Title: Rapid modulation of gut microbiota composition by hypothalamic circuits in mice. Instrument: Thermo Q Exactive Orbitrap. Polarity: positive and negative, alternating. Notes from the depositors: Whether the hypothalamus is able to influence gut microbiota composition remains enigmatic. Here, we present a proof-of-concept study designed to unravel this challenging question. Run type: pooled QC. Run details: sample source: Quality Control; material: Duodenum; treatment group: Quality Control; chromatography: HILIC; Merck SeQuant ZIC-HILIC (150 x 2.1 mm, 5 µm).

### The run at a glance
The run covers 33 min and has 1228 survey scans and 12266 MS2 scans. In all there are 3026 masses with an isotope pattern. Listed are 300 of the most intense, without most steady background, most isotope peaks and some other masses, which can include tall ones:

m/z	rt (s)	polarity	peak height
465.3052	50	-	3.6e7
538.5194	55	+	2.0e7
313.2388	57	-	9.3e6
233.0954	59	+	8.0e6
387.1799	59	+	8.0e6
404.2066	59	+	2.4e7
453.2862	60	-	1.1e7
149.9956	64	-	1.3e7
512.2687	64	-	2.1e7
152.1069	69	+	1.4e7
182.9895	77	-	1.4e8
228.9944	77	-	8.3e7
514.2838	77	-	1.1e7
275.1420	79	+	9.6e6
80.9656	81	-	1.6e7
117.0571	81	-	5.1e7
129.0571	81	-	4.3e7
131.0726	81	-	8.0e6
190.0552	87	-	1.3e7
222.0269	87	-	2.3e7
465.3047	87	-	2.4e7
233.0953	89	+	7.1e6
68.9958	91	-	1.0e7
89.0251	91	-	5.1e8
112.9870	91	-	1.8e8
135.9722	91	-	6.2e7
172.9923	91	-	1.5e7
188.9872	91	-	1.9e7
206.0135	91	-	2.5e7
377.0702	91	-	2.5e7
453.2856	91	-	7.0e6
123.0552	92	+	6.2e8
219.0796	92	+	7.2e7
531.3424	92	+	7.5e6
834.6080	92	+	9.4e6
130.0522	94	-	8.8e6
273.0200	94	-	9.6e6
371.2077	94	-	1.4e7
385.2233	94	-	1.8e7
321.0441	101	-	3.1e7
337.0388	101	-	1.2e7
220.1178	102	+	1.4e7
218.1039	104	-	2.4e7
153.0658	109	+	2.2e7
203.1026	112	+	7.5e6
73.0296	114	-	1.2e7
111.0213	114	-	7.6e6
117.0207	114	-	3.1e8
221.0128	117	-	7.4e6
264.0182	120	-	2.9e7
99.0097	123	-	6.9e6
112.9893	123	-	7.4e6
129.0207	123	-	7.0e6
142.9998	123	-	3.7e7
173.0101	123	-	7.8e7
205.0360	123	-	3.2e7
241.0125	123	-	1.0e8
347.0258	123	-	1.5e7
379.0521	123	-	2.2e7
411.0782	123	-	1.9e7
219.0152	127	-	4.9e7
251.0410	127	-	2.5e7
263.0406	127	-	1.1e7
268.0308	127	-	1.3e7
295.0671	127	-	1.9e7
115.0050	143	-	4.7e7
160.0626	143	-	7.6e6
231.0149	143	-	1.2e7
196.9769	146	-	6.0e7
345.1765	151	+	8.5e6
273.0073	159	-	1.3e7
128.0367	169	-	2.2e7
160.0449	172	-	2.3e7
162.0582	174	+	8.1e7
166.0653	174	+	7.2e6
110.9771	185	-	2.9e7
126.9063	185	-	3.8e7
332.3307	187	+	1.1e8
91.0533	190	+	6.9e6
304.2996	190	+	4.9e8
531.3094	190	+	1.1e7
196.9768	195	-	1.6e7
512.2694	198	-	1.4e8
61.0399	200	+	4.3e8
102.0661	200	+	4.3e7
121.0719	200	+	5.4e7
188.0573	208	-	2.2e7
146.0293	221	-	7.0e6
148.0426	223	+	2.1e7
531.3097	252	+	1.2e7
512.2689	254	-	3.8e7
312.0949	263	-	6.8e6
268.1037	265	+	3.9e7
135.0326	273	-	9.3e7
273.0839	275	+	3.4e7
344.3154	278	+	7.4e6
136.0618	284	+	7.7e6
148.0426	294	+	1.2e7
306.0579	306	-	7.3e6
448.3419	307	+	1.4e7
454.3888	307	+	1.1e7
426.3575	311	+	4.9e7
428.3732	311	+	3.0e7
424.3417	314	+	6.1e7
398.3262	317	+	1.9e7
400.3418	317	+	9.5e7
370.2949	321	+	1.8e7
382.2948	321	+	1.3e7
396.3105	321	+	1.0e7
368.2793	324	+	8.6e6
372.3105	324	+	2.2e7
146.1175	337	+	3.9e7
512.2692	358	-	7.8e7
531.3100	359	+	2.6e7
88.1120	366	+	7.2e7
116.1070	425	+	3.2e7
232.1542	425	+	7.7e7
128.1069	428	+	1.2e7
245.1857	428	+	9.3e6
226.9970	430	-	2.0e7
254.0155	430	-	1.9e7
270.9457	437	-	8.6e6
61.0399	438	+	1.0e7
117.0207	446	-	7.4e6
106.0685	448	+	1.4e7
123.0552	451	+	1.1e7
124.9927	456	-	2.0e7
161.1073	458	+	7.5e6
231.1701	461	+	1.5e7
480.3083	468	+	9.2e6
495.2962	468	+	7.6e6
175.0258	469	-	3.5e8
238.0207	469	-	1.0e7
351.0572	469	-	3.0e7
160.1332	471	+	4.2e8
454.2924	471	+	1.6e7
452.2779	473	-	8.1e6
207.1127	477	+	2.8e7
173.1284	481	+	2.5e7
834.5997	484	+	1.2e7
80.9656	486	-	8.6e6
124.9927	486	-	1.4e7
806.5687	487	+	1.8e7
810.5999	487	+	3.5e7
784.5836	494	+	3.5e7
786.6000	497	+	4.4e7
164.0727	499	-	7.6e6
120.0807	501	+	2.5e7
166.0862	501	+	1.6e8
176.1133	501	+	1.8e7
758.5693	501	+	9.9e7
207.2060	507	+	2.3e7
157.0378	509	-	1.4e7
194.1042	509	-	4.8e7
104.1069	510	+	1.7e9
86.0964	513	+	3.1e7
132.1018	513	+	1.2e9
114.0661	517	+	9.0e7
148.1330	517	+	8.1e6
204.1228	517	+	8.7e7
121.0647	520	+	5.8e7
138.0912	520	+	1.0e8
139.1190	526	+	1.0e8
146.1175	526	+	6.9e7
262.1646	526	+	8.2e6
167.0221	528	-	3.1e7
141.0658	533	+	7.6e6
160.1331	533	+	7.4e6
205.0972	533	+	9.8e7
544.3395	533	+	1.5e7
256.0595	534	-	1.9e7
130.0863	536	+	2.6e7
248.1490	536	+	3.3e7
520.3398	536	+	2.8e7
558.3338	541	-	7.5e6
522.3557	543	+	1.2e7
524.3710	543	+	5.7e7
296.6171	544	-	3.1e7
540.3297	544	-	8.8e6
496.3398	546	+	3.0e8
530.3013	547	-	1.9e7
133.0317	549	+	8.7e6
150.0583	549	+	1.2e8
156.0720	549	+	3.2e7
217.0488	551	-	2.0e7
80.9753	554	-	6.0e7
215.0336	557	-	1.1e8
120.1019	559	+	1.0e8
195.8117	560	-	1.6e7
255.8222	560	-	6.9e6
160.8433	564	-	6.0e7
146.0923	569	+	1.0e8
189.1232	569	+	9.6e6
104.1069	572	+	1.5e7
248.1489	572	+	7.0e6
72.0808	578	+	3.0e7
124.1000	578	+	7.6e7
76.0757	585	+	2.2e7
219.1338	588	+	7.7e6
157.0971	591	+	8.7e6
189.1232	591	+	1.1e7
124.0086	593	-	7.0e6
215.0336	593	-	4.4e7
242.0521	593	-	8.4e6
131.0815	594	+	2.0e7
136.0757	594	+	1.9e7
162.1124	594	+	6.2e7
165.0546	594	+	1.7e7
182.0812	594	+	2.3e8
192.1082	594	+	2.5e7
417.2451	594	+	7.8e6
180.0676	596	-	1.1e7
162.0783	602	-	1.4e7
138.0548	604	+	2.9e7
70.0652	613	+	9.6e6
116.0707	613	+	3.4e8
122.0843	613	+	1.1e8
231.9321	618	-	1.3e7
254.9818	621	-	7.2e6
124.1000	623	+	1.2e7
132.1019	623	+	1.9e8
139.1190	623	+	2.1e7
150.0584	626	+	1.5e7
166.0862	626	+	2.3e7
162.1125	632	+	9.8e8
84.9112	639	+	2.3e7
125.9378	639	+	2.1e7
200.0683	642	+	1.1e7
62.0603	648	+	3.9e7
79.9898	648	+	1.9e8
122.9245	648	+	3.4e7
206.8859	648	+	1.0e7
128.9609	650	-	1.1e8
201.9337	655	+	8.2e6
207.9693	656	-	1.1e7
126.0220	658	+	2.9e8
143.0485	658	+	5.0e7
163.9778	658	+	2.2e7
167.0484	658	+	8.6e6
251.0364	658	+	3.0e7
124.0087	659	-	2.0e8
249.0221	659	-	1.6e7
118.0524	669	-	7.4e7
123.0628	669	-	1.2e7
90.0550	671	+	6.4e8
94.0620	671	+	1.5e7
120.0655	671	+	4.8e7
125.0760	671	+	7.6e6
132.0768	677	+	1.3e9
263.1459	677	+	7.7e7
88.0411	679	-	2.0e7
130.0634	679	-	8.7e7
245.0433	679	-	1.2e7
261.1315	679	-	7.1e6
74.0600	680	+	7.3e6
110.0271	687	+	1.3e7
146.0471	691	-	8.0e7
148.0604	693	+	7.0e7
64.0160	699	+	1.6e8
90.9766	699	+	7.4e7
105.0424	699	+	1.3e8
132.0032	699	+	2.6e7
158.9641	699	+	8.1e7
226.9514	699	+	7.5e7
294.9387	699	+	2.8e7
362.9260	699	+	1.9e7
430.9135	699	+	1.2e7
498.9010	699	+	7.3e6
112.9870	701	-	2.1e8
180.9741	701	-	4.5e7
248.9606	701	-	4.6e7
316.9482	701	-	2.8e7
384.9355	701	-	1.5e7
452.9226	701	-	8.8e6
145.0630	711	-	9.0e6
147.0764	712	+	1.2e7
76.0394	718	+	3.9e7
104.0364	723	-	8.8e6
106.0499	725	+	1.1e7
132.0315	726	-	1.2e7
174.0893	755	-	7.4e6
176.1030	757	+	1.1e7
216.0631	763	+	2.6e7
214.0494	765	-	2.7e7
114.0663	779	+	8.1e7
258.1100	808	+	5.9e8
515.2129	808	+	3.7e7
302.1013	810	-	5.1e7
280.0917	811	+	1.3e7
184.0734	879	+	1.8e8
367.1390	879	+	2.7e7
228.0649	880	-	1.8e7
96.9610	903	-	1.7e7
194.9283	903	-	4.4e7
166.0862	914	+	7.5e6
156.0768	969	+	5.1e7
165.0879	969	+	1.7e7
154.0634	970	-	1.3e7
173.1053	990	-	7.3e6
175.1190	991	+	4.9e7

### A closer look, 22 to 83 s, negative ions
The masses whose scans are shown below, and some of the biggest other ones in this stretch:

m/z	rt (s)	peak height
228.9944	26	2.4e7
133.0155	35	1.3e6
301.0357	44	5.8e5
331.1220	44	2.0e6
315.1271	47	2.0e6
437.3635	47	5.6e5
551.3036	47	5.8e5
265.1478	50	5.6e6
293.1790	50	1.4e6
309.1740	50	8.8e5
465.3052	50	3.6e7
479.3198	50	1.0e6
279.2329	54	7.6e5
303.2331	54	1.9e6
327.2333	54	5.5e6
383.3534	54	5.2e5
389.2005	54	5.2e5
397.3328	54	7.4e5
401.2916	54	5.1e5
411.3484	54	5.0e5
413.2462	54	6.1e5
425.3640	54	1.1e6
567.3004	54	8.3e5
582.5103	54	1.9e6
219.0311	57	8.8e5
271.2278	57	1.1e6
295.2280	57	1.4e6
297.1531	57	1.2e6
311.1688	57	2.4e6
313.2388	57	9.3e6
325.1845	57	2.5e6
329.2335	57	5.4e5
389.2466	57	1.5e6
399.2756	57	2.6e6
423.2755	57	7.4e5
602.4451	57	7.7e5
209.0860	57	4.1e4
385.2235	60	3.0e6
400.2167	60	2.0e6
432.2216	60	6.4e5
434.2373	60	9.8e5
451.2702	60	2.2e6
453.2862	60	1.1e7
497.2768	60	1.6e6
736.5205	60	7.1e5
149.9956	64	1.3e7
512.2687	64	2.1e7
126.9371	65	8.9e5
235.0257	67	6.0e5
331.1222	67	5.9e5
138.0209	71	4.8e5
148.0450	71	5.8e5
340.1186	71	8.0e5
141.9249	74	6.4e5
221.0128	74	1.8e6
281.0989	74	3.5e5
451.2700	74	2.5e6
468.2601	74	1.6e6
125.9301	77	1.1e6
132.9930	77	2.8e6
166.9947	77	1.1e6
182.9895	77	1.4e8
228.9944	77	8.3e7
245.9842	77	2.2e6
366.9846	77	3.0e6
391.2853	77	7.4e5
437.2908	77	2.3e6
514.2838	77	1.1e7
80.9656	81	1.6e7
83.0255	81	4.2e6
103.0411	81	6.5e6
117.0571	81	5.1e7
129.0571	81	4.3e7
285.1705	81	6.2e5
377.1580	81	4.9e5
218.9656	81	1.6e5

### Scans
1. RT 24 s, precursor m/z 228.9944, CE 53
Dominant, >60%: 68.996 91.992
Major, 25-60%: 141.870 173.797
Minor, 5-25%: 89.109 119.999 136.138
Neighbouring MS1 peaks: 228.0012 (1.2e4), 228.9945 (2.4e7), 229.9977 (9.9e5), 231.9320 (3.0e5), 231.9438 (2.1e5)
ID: Ion formula C4H3F6O4-; adduct and structure open. Likely class: Organooxygen compounds. A better scan would help confirm this.

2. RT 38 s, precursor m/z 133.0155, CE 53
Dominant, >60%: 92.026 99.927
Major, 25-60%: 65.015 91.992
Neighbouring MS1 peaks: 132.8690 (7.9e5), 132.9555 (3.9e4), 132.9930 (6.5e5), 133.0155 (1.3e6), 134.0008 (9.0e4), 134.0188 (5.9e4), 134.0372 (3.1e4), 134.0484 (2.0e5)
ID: Tentative composition C5HN4O-. A better scan would help confirm this. Some main peaks are unassigned, so the spectrum may be mixed. The spectrum may be mixed.

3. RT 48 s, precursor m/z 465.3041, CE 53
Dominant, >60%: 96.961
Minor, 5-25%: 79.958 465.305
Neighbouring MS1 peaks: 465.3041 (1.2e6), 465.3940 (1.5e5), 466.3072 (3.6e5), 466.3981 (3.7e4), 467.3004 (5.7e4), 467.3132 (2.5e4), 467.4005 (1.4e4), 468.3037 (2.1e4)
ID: Likely cholesterol sulfate, CC(C)CCCC(C)C1CCC2C3CC=C4CC(OS(=O)(=O)O)CCC4(C)C3CCC12C or a close isomer (C27H46O4S, [M-H]-).
Structure candidates for C27H46O4S [M-H]-, most likely first: cholesterol sulfate, CC(C)CCCC(C)C1CCC2C3CC=C4CC(OS(=O)(=O)O)CCC4(C)C3CCC12C (0.47) | 5a-cholest-7-en-3b-ol sulfate, CC(C)CCCC(C)C1CCC2C3=CCC4CC(OS(=O)(=O)O)CCC4(C)C3CCC21C (0.14) | other (0.39)

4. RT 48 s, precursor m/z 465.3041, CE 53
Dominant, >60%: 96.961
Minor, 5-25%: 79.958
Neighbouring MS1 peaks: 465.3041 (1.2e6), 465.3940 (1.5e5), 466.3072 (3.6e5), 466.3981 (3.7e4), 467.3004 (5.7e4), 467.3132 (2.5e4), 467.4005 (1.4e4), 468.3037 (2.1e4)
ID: Likely cholesterol sulfate, CC(C)CCCC(C)C1CCC2C3CC=C4CC(OS(=O)(=O)O)CCC4(C)C3CCC12C or a close isomer (C27H46O4S, [M-H]-). A better scan would help confirm this.
Structure candidates for C27H46O4S [M-H]-, most likely first: cholesterol sulfate, CC(C)CCCC(C)C1CCC2C3CC=C4CC(OS(=O)(=O)O)CCC4(C)C3CCC12C (0.46) | other (0.54)

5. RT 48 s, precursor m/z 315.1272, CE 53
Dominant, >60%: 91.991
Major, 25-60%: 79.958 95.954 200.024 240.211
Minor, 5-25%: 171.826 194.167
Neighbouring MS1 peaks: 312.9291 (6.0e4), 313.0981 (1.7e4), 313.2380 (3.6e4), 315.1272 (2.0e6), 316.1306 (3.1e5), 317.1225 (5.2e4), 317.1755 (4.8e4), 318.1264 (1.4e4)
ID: C15H23O5S-; most likely C15H24O5S as [M-H]-. No structure assigned. A better scan would help confirm this.

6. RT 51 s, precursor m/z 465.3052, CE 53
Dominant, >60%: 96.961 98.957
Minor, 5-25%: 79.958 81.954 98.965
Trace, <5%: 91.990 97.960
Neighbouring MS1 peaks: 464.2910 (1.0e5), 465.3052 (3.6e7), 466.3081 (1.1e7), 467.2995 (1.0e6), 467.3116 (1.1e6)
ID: Tentative composition C27H45O4S-. Some main peaks are unassigned, so the spectrum may be mixed.

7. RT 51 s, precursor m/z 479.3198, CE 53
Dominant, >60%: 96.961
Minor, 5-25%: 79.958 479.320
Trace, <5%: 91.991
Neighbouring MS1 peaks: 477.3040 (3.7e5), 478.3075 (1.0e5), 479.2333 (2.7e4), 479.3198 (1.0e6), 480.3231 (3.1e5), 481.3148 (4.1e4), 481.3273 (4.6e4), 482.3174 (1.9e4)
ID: C28H47O4S-; most likely C28H48O4S as [M-H]-. No structure assigned.

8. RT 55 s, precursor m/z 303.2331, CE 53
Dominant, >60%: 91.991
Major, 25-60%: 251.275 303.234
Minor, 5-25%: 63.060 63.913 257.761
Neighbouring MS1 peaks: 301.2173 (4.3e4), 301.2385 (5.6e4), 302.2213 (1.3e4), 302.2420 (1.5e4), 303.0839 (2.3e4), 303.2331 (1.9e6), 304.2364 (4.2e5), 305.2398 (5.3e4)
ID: Tentative composition C20H31O2-.

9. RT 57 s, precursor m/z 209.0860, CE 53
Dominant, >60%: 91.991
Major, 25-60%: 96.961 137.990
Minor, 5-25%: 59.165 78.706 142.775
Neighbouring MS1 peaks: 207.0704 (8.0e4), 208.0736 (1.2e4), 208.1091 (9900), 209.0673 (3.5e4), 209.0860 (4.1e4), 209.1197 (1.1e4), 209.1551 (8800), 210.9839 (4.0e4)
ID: Likely inorganic or metal-containing ion. A better scan would help confirm this. The spectrum may be mixed.

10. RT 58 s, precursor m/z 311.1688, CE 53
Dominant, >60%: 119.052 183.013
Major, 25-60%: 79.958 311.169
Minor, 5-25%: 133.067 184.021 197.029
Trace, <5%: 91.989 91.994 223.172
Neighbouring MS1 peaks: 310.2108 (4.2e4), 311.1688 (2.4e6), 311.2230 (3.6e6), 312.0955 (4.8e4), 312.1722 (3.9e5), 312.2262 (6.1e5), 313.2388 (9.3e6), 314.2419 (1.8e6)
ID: C17H27O3S-; most likely C17H28O3S as [M-H]-. No structure assigned. Likely class: Benzene and substituted derivatives. The spectrum may be mixed.
Structure candidates for C17H28O3S [M-H]-, most likely first: 4-undecan-3-ylbenzenesulfonic acid, CCCCCCCCC(CC)c1ccc(S(=O)(=O)O)cc1 (0.10) | C11-LAS, CCCCCCC(CCCC)c1ccc(S(=O)(=O)O)cc1 (0.07) | 4-undecan-6-ylbenzenesulfonic acid, CCCCCC(CCCCC)c1ccc(S(=O)(=O)O)cc1 (0.05) | 4-undecan-2-ylbenzenesulfonic acid, CCCCCCCCCC(C)c1ccc(S(=O)(=O)O)cc1 (0.04) | other (0.74)

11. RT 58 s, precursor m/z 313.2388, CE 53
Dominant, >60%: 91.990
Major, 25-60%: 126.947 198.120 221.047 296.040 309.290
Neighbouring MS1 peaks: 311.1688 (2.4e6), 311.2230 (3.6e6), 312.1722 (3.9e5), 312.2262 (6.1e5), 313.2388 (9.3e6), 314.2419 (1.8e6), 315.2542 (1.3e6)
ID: Tentative composition C18H33O4-. A better scan would help confirm this. Some main peaks are unassigned, so the spectrum may be mixed.

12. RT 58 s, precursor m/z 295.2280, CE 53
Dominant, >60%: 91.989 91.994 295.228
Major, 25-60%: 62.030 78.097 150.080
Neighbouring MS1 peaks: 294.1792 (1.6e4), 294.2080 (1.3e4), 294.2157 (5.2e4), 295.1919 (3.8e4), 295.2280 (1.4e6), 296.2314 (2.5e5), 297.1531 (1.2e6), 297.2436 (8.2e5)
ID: Tentative composition C18H31O3-. Some main peaks are unassigned, so the spectrum may be mixed.

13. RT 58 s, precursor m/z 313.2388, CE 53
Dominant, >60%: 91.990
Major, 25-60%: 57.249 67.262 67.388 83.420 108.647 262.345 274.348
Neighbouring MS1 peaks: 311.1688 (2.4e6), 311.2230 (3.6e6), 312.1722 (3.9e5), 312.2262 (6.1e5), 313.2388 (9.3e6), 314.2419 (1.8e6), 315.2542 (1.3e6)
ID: Ion formula C18H33O4-; adduct and structure open. A better scan would help confirm this. Some main peaks are unassigned, so the spectrum may be mixed.

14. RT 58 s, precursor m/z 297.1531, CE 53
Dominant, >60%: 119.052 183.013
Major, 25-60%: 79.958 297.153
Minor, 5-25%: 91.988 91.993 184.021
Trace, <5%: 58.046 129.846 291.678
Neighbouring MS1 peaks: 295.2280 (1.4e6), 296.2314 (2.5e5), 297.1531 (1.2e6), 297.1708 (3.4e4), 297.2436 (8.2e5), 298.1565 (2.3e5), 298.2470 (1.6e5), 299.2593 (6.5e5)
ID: Tentatively 4-decan-3-ylbenzenesulfonic acid, CCCCCCCC(CC)c1ccc(S(=O)(=O)O)cc1 or a related isomer (C16H26O3S, [M-H]-). Likely class: Benzene and substituted derivatives.
Structure candidates for C16H26O3S [M-H]-, most likely first: 4-decan-3-ylbenzenesulfonic acid, CCCCCCCC(CC)c1ccc(S(=O)(=O)O)cc1 (0.26) | 4-decan-5-ylbenzenesulfonic acid, CCCCCC(CCCC)c1ccc(S(=O)(=O)O)cc1 (0.13) | C10-LAS, CCCCCCC(CCC)c1ccc(S(=O)(=O)O)cc1 (0.10) | 4-decan-2-ylbenzenesulfonic acid, CCCCCCCCC(C)c1ccc(S(=O)(=O)O)cc1 (0.09) | other (0.42)

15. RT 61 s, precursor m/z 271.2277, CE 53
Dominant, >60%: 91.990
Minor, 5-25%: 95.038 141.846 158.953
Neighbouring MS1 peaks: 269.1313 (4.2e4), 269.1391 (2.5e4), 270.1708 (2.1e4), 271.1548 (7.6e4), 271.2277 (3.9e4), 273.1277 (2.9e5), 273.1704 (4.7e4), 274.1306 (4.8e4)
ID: Tentative composition C16H31O3-. The spectrum may be mixed.

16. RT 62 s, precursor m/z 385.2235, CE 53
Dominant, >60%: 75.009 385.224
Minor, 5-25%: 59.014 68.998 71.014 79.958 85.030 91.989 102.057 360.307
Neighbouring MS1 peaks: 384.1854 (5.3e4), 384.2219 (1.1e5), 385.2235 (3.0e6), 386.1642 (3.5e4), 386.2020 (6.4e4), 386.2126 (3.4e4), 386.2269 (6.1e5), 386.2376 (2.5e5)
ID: Low-mass fragments fit 75.009 C2H3O3-, 71.014 C3H3O2-, 59.014 C2H3O2-.

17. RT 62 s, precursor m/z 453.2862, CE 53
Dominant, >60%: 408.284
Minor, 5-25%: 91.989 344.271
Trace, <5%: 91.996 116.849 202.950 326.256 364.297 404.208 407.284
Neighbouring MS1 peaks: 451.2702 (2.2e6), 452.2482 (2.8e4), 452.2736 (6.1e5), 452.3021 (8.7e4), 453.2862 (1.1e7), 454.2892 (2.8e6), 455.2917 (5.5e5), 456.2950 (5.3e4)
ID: Tentative composition C25H41O7-.

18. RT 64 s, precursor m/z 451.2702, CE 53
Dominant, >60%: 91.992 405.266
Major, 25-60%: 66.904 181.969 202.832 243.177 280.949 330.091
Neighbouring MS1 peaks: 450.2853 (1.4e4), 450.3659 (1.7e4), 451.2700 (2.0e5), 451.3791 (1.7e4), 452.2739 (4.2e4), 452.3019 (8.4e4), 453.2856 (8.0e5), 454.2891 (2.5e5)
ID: Tentative composition C25H39O7-.

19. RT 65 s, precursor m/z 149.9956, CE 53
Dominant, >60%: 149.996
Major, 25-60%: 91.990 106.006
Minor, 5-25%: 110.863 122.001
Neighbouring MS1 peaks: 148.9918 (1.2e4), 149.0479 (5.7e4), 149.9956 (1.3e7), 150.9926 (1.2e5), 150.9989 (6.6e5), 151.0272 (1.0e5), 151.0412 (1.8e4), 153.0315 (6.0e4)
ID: Tentative composition C3H5NO4P-.

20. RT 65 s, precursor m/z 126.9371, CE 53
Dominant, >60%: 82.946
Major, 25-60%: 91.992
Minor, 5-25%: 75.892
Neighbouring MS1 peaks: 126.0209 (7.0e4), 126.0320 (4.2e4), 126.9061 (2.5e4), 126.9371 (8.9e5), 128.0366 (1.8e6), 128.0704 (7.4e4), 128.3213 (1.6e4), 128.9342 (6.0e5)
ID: Likely inorganic or metal-containing ion. A better scan would help confirm this.

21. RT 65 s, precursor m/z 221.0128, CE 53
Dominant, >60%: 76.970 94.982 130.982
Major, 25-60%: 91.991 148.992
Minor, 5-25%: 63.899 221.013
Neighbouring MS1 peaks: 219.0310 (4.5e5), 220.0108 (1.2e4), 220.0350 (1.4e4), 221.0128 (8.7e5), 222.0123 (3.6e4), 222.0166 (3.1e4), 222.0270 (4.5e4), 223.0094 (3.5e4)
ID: Likely inorganic or metal-containing ion.

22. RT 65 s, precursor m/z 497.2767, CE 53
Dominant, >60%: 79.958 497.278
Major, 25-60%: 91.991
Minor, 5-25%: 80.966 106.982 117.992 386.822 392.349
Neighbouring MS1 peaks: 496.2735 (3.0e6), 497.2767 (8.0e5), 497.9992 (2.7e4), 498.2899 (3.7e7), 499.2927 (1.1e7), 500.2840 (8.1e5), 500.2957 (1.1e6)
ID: Tentative composition C26H41O9-. Another ion of the same compound would help confirm this. Some main peaks are unassigned, so the spectrum may be mixed.

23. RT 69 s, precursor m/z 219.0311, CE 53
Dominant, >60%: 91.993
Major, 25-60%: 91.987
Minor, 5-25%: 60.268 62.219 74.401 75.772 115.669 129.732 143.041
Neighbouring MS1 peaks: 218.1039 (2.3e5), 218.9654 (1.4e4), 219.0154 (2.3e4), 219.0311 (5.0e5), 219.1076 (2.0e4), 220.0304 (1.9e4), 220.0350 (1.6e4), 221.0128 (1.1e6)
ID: Likely inorganic or metal-containing ion. A better scan would help confirm this.

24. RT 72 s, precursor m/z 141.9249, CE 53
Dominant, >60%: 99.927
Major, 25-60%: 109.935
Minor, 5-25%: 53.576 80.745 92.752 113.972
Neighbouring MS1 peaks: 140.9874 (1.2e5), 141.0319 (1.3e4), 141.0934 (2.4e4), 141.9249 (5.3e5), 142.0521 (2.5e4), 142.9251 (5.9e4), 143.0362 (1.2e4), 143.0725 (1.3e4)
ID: Likely inorganic or metal-containing ion. A better scan would help confirm this.

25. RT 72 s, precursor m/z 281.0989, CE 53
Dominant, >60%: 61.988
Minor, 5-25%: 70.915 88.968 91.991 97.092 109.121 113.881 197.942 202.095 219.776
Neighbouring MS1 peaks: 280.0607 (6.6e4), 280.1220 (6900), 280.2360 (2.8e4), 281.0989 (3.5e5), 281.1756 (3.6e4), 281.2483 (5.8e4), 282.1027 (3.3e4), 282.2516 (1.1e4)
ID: Tentative composition C9H17N2O8-.

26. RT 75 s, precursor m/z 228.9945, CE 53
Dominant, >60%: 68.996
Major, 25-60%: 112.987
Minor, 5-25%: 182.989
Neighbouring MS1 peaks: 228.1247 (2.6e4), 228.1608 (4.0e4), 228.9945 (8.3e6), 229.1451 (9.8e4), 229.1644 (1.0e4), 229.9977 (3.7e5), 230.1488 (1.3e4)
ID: Fragment formulas: 182.989 C3HF6O2-, 68.996 CF3-. Tentative composition C4H3F6O4-.

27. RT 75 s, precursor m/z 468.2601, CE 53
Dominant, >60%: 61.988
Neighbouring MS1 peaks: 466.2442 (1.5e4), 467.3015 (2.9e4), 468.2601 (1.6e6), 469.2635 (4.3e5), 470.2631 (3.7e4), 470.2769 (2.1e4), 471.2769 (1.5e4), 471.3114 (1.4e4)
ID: Tentative composition C24H38NO8-. A better scan would help confirm this.

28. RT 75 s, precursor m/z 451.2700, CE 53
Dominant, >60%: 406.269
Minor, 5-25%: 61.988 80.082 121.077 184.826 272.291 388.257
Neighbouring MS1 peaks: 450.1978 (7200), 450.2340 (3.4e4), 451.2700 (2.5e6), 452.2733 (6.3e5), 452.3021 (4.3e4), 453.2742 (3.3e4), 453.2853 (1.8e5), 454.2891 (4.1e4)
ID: Tentative composition C25H39O7-.

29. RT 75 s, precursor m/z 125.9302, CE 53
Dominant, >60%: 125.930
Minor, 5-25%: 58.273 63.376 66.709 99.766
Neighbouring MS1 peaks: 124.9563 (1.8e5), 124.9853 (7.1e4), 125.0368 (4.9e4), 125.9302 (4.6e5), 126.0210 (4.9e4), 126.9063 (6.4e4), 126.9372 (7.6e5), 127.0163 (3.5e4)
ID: Likely inorganic or metal-containing ion. A better scan would help confirm this.

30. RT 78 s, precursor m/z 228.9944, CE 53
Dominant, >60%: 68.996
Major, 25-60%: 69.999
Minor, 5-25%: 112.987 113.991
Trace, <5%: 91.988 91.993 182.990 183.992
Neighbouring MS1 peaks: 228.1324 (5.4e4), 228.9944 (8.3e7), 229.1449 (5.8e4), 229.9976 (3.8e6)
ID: Ion formula C4H3F6O4-; adduct and structure open. Likely class: Organooxygen compounds. A better scan would help confirm this.

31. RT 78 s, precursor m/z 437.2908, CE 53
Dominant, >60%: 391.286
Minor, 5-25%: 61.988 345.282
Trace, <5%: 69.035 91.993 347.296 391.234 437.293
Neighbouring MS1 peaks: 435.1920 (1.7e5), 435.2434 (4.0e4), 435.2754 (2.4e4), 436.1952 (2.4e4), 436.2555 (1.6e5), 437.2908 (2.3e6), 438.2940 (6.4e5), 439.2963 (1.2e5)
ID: Ion formula C25H41O6-; adduct and structure open.

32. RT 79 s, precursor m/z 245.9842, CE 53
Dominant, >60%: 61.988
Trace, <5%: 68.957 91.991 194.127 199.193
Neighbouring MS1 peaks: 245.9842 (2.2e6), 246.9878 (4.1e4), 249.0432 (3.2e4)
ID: Candidate ion formulas, none certain: C4H9NO7PS- 0.24.

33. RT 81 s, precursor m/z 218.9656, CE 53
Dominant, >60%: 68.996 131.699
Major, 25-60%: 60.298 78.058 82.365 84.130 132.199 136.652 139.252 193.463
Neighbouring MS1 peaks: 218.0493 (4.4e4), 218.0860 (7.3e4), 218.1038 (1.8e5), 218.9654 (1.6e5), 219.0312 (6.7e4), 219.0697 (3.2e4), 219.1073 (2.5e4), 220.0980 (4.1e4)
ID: Tentative composition C3H2ClF6O2-. A better scan would help confirm this. Some main peaks are unassigned, so the spectrum may be mixed.

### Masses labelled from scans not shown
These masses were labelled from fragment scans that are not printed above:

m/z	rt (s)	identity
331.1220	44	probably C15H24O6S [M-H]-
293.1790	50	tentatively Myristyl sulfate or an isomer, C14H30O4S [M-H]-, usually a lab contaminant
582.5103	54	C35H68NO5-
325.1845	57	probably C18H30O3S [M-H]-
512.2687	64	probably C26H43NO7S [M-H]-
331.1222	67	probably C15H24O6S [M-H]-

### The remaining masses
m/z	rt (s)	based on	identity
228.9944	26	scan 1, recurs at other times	probably C4H3F6O4- (perhaps background, or a peak's tail)
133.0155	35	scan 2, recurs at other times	tentatively C5HN4O- (the spectrum may be mixed) (perhaps background, or a peak's tail)
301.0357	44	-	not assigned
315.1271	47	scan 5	probably C15H24O5S [M-H]-
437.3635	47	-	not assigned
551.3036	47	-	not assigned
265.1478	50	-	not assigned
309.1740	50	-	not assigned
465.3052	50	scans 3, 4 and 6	likely cholesterol sulfate or an isomer, C27H46O4S [M-H]-
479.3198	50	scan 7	probably C28H48O4S [M-H]-
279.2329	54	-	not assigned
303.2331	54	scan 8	tentatively C20H31O2-
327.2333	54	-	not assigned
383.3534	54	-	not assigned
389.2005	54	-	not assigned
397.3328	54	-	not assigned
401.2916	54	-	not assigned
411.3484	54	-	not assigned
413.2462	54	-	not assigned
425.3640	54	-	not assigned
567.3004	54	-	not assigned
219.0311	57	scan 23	probably an inorganic or metal-containing ion
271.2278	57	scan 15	tentatively C16H31O3- (the spectrum may be mixed)
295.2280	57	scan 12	tentatively C18H31O3- (the spectrum may be mixed)
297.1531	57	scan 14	tentatively 4-decan-3-ylbenzenesulfonic acid or an isomer, C16H26O3S [M-H]-, usually a lab contaminant
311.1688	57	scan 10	probably C17H28O3S [M-H]- (the spectrum may be mixed)
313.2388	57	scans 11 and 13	tentatively C18H33O4- (the spectrum may be mixed)
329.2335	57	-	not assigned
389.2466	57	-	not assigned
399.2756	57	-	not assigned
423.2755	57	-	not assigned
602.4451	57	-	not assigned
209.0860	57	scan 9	probably an inorganic or metal-containing ion
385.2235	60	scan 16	not assigned
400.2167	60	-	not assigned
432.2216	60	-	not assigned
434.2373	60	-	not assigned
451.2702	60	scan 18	tentatively C25H39O7-
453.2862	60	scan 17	tentatively C25H41O7-
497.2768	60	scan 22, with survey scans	probably an isotope peak of 496.2735, and not the ion that its scan alone suggests
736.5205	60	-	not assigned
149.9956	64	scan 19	tentatively C3H5NO4P-
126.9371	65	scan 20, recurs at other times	probably an inorganic or metal-containing ion (perhaps background, or a peak's tail)
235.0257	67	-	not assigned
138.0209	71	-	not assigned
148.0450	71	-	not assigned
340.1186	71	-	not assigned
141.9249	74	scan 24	probably an inorganic or metal-containing ion
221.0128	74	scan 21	probably an inorganic or metal-containing ion
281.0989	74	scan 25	tentatively C9H17N2O8-
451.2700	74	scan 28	tentatively C25H39O7-
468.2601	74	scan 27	tentatively C24H38NO8-
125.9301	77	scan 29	probably an inorganic or metal-containing ion
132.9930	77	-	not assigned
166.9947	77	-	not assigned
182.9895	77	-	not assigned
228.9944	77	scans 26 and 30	tentatively C4H3F6O4-
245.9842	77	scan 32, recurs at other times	not assigned (perhaps background, or a peak's tail)
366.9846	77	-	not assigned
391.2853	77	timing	probably an in-source fragment of the molecule that gives 437.2908 (C25H41O6-)
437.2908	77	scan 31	C25H41O6-
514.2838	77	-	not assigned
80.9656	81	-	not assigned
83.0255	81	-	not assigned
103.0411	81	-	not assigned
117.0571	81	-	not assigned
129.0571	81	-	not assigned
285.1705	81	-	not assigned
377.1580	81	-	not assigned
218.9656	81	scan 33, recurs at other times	tentatively C3H2ClF6O2- (the spectrum may be mixed) (perhaps background, or a peak's tail)